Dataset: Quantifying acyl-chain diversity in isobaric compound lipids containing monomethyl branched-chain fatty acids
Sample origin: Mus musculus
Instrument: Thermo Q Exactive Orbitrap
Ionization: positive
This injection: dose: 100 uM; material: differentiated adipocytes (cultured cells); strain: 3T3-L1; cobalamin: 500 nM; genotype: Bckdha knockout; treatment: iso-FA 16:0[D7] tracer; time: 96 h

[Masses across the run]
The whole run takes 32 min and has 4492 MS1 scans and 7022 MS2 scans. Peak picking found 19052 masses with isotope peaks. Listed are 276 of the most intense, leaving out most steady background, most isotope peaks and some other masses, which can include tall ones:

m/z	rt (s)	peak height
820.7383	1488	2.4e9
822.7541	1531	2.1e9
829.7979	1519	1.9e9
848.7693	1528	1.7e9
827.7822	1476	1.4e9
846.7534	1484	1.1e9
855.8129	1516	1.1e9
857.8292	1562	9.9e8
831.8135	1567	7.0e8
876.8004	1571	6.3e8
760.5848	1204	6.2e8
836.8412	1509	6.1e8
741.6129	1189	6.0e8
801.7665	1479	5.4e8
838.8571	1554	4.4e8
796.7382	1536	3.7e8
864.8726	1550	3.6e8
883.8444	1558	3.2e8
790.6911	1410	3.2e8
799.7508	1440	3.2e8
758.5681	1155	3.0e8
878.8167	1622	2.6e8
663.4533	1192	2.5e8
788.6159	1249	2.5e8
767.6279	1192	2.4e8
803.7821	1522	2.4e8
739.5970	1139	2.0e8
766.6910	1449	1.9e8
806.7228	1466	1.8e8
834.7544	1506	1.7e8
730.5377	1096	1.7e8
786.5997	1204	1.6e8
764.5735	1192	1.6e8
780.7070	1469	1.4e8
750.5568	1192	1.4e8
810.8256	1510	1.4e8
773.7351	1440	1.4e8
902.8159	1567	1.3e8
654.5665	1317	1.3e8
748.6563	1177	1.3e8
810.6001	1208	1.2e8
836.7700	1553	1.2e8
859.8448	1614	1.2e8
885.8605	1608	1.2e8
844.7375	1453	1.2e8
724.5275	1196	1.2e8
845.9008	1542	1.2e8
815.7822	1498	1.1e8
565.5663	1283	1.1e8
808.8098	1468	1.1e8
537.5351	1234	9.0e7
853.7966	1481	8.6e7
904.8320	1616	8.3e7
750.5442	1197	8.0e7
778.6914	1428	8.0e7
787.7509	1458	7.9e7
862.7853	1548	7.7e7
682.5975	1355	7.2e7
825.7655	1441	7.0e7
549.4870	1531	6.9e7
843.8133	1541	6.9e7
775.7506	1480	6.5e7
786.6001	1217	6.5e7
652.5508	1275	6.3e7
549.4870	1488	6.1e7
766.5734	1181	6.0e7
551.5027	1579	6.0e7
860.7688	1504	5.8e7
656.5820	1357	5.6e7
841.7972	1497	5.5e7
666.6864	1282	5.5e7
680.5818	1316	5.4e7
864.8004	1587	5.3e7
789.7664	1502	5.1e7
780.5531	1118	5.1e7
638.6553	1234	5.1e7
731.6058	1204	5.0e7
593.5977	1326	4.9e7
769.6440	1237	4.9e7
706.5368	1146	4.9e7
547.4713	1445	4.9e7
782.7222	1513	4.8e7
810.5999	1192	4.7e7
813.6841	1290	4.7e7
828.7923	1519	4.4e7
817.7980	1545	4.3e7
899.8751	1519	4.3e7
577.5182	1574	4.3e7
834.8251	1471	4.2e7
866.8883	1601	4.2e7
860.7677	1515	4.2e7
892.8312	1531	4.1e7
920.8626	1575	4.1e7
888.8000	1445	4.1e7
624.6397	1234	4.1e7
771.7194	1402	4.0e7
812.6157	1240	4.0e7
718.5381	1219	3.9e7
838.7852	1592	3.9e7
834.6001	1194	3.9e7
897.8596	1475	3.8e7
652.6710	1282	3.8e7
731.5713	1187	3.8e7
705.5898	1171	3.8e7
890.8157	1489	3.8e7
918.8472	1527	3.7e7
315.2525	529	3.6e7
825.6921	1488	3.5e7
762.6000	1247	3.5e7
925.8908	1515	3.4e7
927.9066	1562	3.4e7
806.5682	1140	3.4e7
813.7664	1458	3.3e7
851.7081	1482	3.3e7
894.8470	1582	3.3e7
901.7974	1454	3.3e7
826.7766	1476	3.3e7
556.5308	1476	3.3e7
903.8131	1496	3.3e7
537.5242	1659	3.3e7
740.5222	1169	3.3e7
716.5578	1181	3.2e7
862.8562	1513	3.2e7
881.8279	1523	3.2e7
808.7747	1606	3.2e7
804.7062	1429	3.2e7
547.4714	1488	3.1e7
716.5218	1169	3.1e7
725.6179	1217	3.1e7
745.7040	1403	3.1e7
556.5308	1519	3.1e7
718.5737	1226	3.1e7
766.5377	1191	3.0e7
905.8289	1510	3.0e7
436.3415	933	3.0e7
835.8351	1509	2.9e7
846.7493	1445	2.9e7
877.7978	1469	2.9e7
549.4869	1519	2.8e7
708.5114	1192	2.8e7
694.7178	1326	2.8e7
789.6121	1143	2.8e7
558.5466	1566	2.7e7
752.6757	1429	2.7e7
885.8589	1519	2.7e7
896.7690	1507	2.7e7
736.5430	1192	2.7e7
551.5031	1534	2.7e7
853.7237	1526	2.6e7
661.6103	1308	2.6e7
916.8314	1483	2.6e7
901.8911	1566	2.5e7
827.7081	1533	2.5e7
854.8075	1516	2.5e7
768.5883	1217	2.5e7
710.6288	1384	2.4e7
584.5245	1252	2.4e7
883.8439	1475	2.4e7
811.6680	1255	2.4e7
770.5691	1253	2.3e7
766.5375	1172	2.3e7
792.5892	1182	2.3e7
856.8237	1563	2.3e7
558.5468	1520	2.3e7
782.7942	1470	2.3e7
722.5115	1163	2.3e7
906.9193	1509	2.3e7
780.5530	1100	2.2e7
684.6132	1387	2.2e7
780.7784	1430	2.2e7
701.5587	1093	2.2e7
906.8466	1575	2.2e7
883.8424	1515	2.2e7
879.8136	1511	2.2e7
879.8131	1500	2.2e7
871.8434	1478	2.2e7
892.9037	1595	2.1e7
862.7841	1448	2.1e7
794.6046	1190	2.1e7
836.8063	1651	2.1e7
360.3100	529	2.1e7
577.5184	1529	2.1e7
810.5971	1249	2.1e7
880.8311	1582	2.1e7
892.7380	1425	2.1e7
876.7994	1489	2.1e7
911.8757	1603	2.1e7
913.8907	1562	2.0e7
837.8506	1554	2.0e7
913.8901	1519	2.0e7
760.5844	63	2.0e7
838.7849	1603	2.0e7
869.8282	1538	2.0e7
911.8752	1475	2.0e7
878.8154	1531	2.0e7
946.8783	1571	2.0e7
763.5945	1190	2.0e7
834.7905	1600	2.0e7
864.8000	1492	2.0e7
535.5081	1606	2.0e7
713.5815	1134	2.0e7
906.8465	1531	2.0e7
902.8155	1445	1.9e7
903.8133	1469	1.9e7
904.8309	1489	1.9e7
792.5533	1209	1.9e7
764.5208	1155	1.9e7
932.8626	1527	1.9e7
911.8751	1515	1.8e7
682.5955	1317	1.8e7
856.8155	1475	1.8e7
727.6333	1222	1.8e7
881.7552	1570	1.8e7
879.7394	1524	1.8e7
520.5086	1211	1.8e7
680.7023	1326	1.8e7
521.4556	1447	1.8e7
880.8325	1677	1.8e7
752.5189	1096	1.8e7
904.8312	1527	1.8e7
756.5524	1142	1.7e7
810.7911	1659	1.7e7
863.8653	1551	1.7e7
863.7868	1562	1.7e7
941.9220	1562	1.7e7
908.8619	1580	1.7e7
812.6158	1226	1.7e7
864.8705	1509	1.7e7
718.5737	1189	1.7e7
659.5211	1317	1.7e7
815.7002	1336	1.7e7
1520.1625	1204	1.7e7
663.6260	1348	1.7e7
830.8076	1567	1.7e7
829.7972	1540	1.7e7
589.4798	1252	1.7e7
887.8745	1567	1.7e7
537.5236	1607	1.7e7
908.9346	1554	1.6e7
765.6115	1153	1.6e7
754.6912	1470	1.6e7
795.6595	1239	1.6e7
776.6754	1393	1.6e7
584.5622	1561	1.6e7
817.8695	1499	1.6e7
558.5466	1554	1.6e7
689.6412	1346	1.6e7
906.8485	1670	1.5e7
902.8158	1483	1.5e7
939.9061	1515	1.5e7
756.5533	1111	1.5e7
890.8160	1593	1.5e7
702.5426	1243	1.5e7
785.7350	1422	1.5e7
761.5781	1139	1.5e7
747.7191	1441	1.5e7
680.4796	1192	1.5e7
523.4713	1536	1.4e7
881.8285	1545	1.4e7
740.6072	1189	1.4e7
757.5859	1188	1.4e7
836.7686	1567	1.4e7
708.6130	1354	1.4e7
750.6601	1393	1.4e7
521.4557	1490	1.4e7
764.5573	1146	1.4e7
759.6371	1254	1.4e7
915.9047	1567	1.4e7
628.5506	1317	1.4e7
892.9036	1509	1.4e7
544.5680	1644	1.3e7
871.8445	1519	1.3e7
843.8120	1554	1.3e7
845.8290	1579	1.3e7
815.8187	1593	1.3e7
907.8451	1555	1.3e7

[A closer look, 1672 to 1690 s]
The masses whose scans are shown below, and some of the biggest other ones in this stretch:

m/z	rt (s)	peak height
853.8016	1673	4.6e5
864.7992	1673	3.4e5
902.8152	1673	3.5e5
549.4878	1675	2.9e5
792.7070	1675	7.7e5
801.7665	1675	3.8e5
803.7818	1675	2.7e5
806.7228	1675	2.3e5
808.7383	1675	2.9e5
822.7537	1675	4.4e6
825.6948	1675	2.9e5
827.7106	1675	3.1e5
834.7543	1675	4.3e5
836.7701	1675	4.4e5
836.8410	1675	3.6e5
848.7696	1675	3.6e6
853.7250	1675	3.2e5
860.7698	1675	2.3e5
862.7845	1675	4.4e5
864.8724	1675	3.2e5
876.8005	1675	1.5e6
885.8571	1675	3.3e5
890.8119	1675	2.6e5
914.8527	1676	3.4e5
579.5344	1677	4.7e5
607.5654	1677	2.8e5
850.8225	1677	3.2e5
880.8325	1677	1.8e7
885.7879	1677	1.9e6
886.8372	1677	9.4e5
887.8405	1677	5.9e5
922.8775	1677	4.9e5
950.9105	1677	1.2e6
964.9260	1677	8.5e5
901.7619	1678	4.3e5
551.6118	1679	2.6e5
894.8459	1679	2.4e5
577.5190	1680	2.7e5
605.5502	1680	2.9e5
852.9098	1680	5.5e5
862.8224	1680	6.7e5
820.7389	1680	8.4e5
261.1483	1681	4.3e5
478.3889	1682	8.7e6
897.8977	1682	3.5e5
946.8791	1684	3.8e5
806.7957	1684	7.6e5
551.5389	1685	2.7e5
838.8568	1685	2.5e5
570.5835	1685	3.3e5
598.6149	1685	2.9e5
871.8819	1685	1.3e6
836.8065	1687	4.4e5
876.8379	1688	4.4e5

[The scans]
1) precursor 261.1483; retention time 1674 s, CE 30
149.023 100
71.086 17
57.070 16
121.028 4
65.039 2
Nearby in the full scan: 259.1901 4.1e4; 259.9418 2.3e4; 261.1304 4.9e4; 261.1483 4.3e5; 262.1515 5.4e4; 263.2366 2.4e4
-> The ion is C16H21O3+. (p = 1.00)

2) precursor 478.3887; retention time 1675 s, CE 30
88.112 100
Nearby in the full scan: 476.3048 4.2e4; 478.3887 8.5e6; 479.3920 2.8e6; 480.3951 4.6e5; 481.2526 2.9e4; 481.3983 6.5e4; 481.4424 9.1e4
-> Tentative composition C29H52NO4+. (p = 0.81)

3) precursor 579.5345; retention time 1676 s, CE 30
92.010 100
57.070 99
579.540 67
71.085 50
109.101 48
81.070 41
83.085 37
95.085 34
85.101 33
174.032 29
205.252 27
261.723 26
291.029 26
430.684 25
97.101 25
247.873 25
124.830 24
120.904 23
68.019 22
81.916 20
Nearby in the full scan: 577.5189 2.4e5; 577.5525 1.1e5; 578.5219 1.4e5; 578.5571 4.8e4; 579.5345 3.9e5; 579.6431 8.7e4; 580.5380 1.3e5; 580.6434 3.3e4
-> By mass alone: 109.101 C8H13+, 83.085 C6H11+, 81.070 C6H9+, 71.085 C5H11+, 57.070 C4H9+. Formula candidates: C37H71O4+ 0.86. Top candidate: [M+H]+ of C37H70O4.

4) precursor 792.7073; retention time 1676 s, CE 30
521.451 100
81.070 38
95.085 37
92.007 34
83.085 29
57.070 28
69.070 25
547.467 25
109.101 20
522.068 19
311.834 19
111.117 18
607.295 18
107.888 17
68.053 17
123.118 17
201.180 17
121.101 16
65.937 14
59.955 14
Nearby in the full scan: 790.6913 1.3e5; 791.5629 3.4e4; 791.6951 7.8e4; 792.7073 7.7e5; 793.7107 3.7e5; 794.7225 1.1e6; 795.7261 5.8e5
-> Fragments: 95.085 C7H11+, 83.085 C6H11+, 81.070 C6H9+, 57.070 C4H9+. The ion is C49H94NO6+.

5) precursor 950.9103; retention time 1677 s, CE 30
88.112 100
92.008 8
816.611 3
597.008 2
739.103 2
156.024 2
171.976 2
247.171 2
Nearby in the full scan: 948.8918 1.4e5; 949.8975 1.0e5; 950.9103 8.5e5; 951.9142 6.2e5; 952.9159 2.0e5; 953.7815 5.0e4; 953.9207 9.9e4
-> Tentative composition C60H120NO6+. (p = 0.71)

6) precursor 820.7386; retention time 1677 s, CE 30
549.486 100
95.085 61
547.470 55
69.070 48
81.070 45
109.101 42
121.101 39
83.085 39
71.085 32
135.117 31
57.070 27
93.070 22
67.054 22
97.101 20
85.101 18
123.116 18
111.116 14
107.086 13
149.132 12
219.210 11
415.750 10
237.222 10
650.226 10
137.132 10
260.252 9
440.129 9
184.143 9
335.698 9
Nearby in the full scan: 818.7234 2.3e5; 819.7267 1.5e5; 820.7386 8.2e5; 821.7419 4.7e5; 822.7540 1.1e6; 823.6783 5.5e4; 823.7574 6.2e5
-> Assigned product ions: 549.486 C35H65O4+, 547.470 C35H63O4+, 109.101 C8H13+, 95.085 C7H11+, 81.070 C6H9+, 69.070 C5H9+. [M+NH4]+ of TG 48:2, C51H94O6 (rule-based lipid annotation).

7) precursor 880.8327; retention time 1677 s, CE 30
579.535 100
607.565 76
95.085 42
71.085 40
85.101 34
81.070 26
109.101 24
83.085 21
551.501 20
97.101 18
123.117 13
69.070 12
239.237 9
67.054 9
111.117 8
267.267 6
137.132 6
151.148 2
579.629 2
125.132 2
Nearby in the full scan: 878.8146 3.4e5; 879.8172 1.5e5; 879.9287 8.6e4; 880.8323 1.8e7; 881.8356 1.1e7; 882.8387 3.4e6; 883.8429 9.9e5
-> Fragments: 607.565 C39H75O4+, 95.085 C7H11+, 85.101 C6H13+, 71.085 C5H11+. Lipid: TG 52:0 (C55H106O6, [M+NH4]+). Only the total of carbons and double bonds is known.

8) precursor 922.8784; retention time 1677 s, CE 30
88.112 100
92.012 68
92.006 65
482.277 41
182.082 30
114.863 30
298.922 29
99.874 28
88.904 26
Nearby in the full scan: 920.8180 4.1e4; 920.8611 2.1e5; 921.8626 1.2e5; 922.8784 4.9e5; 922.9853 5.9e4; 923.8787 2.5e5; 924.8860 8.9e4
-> Tentative composition C58H116NO6+. Much of the strong signal is not assigned to this ion.

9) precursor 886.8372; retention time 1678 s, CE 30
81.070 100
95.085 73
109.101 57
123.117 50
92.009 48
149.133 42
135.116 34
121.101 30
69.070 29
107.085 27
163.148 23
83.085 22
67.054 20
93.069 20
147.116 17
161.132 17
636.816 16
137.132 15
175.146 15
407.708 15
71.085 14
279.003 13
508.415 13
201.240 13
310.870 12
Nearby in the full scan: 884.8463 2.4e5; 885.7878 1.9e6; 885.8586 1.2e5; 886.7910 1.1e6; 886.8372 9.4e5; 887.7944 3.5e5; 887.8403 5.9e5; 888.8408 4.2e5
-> By mass alone: 149.133 C11H17+, 123.117 C9H15+, 109.101 C8H13+, 95.085 C7H11+, 81.070 C6H9+. The spectrum may be mixed.

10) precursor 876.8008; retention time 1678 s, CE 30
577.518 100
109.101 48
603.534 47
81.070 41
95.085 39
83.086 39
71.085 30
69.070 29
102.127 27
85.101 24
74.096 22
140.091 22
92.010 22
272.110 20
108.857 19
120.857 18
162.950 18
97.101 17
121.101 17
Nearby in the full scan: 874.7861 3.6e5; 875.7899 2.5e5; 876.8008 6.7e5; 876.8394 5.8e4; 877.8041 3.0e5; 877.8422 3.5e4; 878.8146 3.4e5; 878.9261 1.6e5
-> Assigned product ions: 603.534 C39H71O4+, 577.518 C37H69O4+, 109.101 C8H13+, 81.070 C6H9+. The ion is C55H106NO6+. (p = 1.00) Likely class: Glycerolipids.

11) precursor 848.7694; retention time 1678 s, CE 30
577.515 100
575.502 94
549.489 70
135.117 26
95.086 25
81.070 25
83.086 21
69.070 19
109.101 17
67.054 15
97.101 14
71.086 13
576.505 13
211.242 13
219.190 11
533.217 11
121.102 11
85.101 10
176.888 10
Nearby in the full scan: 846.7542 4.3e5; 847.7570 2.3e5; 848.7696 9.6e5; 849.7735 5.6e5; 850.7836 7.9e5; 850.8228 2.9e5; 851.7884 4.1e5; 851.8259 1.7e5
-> Fragments: 575.502 C37H67O4+, 135.117 C10H15+, 95.086 C7H11+, 83.086 C6H11+, 81.070 C6H9+, 69.070 C5H9+. [M+NH4]+ of TG 50:2, C53H98O6 (rule-based lipid annotation).

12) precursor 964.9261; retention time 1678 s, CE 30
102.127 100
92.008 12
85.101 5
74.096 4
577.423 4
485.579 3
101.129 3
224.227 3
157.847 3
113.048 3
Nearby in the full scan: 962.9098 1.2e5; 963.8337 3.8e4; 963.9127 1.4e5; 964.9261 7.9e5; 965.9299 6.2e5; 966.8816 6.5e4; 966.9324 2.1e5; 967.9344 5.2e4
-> Tentative composition C61H122NO6+. (p = 0.63)

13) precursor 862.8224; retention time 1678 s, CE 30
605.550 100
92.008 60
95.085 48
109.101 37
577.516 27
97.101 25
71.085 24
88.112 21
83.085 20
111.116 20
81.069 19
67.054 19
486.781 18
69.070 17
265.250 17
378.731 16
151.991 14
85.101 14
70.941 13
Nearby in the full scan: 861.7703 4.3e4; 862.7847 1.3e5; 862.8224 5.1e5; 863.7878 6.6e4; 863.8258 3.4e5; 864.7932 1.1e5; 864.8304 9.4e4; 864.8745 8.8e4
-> Tentative composition C55H108NO5+. A better scan would help confirm this. (p = 0.86)

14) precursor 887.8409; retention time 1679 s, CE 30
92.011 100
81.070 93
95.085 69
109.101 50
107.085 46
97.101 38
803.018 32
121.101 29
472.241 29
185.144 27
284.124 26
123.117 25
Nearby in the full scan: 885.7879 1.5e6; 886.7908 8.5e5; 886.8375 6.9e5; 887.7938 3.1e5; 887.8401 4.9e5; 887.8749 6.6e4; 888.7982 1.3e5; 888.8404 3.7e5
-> Fragment formulas: 109.101 C8H13+, 95.085 C7H11+, 81.070 C6H9+. Likely formula C58H110O5 ([M+H]+, ion C58H111O5+). (p = 0.71)

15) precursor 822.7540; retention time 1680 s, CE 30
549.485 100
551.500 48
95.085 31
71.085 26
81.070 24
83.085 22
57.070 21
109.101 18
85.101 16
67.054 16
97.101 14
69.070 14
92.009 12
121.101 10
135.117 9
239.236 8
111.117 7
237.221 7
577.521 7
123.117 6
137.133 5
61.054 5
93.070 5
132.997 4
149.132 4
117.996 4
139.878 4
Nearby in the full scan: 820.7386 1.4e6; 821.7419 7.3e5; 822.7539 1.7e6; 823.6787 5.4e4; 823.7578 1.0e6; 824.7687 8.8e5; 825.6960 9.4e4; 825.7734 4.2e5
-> Fragment formulas: 549.485 C35H65O4+, 95.085 C7H11+. Level 3: TG 48:1 | C51H96O6 | [M+NH4]+. Sum composition; the individual chains are not resolved.

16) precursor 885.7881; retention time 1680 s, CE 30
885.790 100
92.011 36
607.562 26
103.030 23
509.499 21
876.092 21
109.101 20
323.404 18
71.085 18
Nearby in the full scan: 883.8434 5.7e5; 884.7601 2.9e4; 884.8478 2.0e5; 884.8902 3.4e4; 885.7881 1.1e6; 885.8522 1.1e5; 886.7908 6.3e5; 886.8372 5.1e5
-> Appears at about the same time as scan 7, and together they fit one molecule, C55H106O6, as [M+NH4]+ there and [M+Na]+ here. That would make the ion C55H106NaO6+.

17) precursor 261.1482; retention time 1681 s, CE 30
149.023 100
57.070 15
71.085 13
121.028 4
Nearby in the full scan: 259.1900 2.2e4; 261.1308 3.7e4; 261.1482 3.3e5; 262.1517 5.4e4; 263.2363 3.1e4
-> Fragment formulas: 149.023 C8H5O3+, 71.085 C5H11+, 57.070 C4H9+. The ion is C16H21O3+. (p = 1.00)

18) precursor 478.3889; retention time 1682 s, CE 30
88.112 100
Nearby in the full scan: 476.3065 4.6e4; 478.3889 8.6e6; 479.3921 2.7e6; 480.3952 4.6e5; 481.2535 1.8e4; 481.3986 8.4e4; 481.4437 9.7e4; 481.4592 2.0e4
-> Tentative composition C29H52NO4+. (p = 0.81)

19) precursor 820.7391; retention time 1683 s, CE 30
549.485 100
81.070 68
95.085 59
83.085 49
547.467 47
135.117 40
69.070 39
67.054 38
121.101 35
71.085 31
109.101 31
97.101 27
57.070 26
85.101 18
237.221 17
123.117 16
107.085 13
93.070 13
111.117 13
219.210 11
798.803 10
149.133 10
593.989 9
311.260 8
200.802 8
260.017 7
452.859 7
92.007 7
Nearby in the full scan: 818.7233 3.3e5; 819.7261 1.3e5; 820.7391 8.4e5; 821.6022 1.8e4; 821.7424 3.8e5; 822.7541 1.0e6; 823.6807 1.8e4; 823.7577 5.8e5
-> Assigned product ions: 549.485 C35H65O4+, 135.117 C10H15+, 95.085 C7H11+, 83.085 C6H11+, 81.070 C6H9+, 69.070 C5H9+. Likely formula C51H94O6 ([M+NH4]+, ion C51H98NO6+). (p = 0.97)

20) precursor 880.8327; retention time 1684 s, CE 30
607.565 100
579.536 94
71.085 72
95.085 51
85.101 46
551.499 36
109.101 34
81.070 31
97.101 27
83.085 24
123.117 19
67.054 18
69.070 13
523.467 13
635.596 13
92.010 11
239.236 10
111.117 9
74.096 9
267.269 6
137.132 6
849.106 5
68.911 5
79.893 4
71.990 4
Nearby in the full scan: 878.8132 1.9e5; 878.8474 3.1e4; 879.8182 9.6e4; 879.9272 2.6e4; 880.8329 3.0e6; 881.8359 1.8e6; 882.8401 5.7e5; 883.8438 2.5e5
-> Fragment formulas: 607.565 C39H75O4+, 95.085 C7H11+, 71.085 C5H11+. triacylglycerol; TG 52:0; C55H106O6; [M+NH4]+.

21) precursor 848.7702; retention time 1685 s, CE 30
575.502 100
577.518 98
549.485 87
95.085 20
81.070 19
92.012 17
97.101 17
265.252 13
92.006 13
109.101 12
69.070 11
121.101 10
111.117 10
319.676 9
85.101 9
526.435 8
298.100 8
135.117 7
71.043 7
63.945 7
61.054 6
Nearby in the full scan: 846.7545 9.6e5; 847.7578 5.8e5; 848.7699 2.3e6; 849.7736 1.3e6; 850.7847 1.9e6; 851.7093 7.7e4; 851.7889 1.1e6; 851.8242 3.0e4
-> Assigned product ions: 577.518 C37H69O4+, 575.502 C37H67O4+, 549.485 C35H65O4+. Level 3: TG 50:2 | C53H98O6 | [M+NH4]+.

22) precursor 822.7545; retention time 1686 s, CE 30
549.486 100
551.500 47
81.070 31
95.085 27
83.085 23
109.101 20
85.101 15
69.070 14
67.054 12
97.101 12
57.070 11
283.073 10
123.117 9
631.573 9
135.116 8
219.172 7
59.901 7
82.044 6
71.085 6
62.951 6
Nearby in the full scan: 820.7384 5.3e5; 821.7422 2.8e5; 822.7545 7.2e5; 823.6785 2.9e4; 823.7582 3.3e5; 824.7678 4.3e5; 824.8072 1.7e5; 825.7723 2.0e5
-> Assigned ions: 549.486 C35H65O4+, 95.085 C7H11+, 83.085 C6H11+, 81.070 C6H9+. [M+NH4]+ of TG 48:1, C51H96O6 (rule-based lipid annotation). Sum composition; the individual chains are not resolved.

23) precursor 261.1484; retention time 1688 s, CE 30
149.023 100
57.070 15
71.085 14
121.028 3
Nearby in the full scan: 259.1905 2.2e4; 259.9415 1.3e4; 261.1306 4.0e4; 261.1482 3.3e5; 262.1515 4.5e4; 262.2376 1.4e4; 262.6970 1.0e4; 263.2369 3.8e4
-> Assigned product ions: 149.023 C8H5O3+, 71.085 C5H11+, 57.070 C4H9+. The ion is C16H21O3+. (p = 1.00) Likely class: Benzene and substituted derivatives.

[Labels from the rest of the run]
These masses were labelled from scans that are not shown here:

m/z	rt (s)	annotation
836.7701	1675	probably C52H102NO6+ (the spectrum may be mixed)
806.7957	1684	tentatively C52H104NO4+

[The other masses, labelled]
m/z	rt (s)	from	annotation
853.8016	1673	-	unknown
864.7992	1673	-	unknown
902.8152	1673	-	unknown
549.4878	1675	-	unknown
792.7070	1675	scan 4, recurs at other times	probably C49H94NO6+ (perhaps background, or a peak's tail)
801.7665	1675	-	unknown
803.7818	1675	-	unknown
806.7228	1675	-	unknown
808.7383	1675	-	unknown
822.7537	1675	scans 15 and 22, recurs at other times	TG 48:1, C51H96O6 [M+NH4]+ (perhaps background, or a peak's tail)
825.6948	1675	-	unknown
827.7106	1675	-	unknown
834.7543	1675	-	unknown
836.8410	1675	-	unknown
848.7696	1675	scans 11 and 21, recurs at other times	TG 50:2, C53H98O6 [M+NH4]+ (perhaps background, or a peak's tail)
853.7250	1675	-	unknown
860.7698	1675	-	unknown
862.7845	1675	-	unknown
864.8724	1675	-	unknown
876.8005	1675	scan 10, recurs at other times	C55H106NO6+ (perhaps background, or a peak's tail)
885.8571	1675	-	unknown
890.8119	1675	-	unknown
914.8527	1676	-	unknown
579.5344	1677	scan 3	unknown
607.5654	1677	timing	probably an in-source fragment of the molecule that gives 880.8325 (TG 52:0)
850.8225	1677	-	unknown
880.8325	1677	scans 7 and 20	TG 52:0, C55H106O6 [M+NH4]+
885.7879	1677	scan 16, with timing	probably [M+Na]+ of the molecule that gives 880.8325 (TG 52:0)
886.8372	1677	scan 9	unknown
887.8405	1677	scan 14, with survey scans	probably an isotope peak of 886.8372, and not the ion that its scan alone suggests
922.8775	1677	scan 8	tentatively C58H116NO6+ (the spectrum may be mixed)
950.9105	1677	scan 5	tentatively C60H120NO6+
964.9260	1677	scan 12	tentatively C61H122NO6+
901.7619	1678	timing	probably [M+K]+ of the molecule that gives 880.8325 (TG 52:0)
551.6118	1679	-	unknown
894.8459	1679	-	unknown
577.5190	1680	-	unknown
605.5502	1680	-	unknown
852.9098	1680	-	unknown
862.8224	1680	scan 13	tentatively C55H108NO5+
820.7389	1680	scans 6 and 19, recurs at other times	TG 48:2, C51H94O6 [M+NH4]+ (perhaps background, or a peak's tail)
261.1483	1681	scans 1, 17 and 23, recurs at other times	C16H21O3+ (perhaps background, or a peak's tail)
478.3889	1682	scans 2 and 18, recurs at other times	tentatively C29H52NO4+ (perhaps background, or a peak's tail)
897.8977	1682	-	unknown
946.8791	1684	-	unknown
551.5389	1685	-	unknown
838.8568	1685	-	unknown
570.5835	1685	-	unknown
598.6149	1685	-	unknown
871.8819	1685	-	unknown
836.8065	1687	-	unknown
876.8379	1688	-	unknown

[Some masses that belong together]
- At 1677 s, 4 masses probably come from one molecule, TG 52:0 (C55H106O6): 880.8325 [M+NH4]+, 885.7879 [M+Na]+, 901.7619 [M+K]+ and 607.5654 fragment.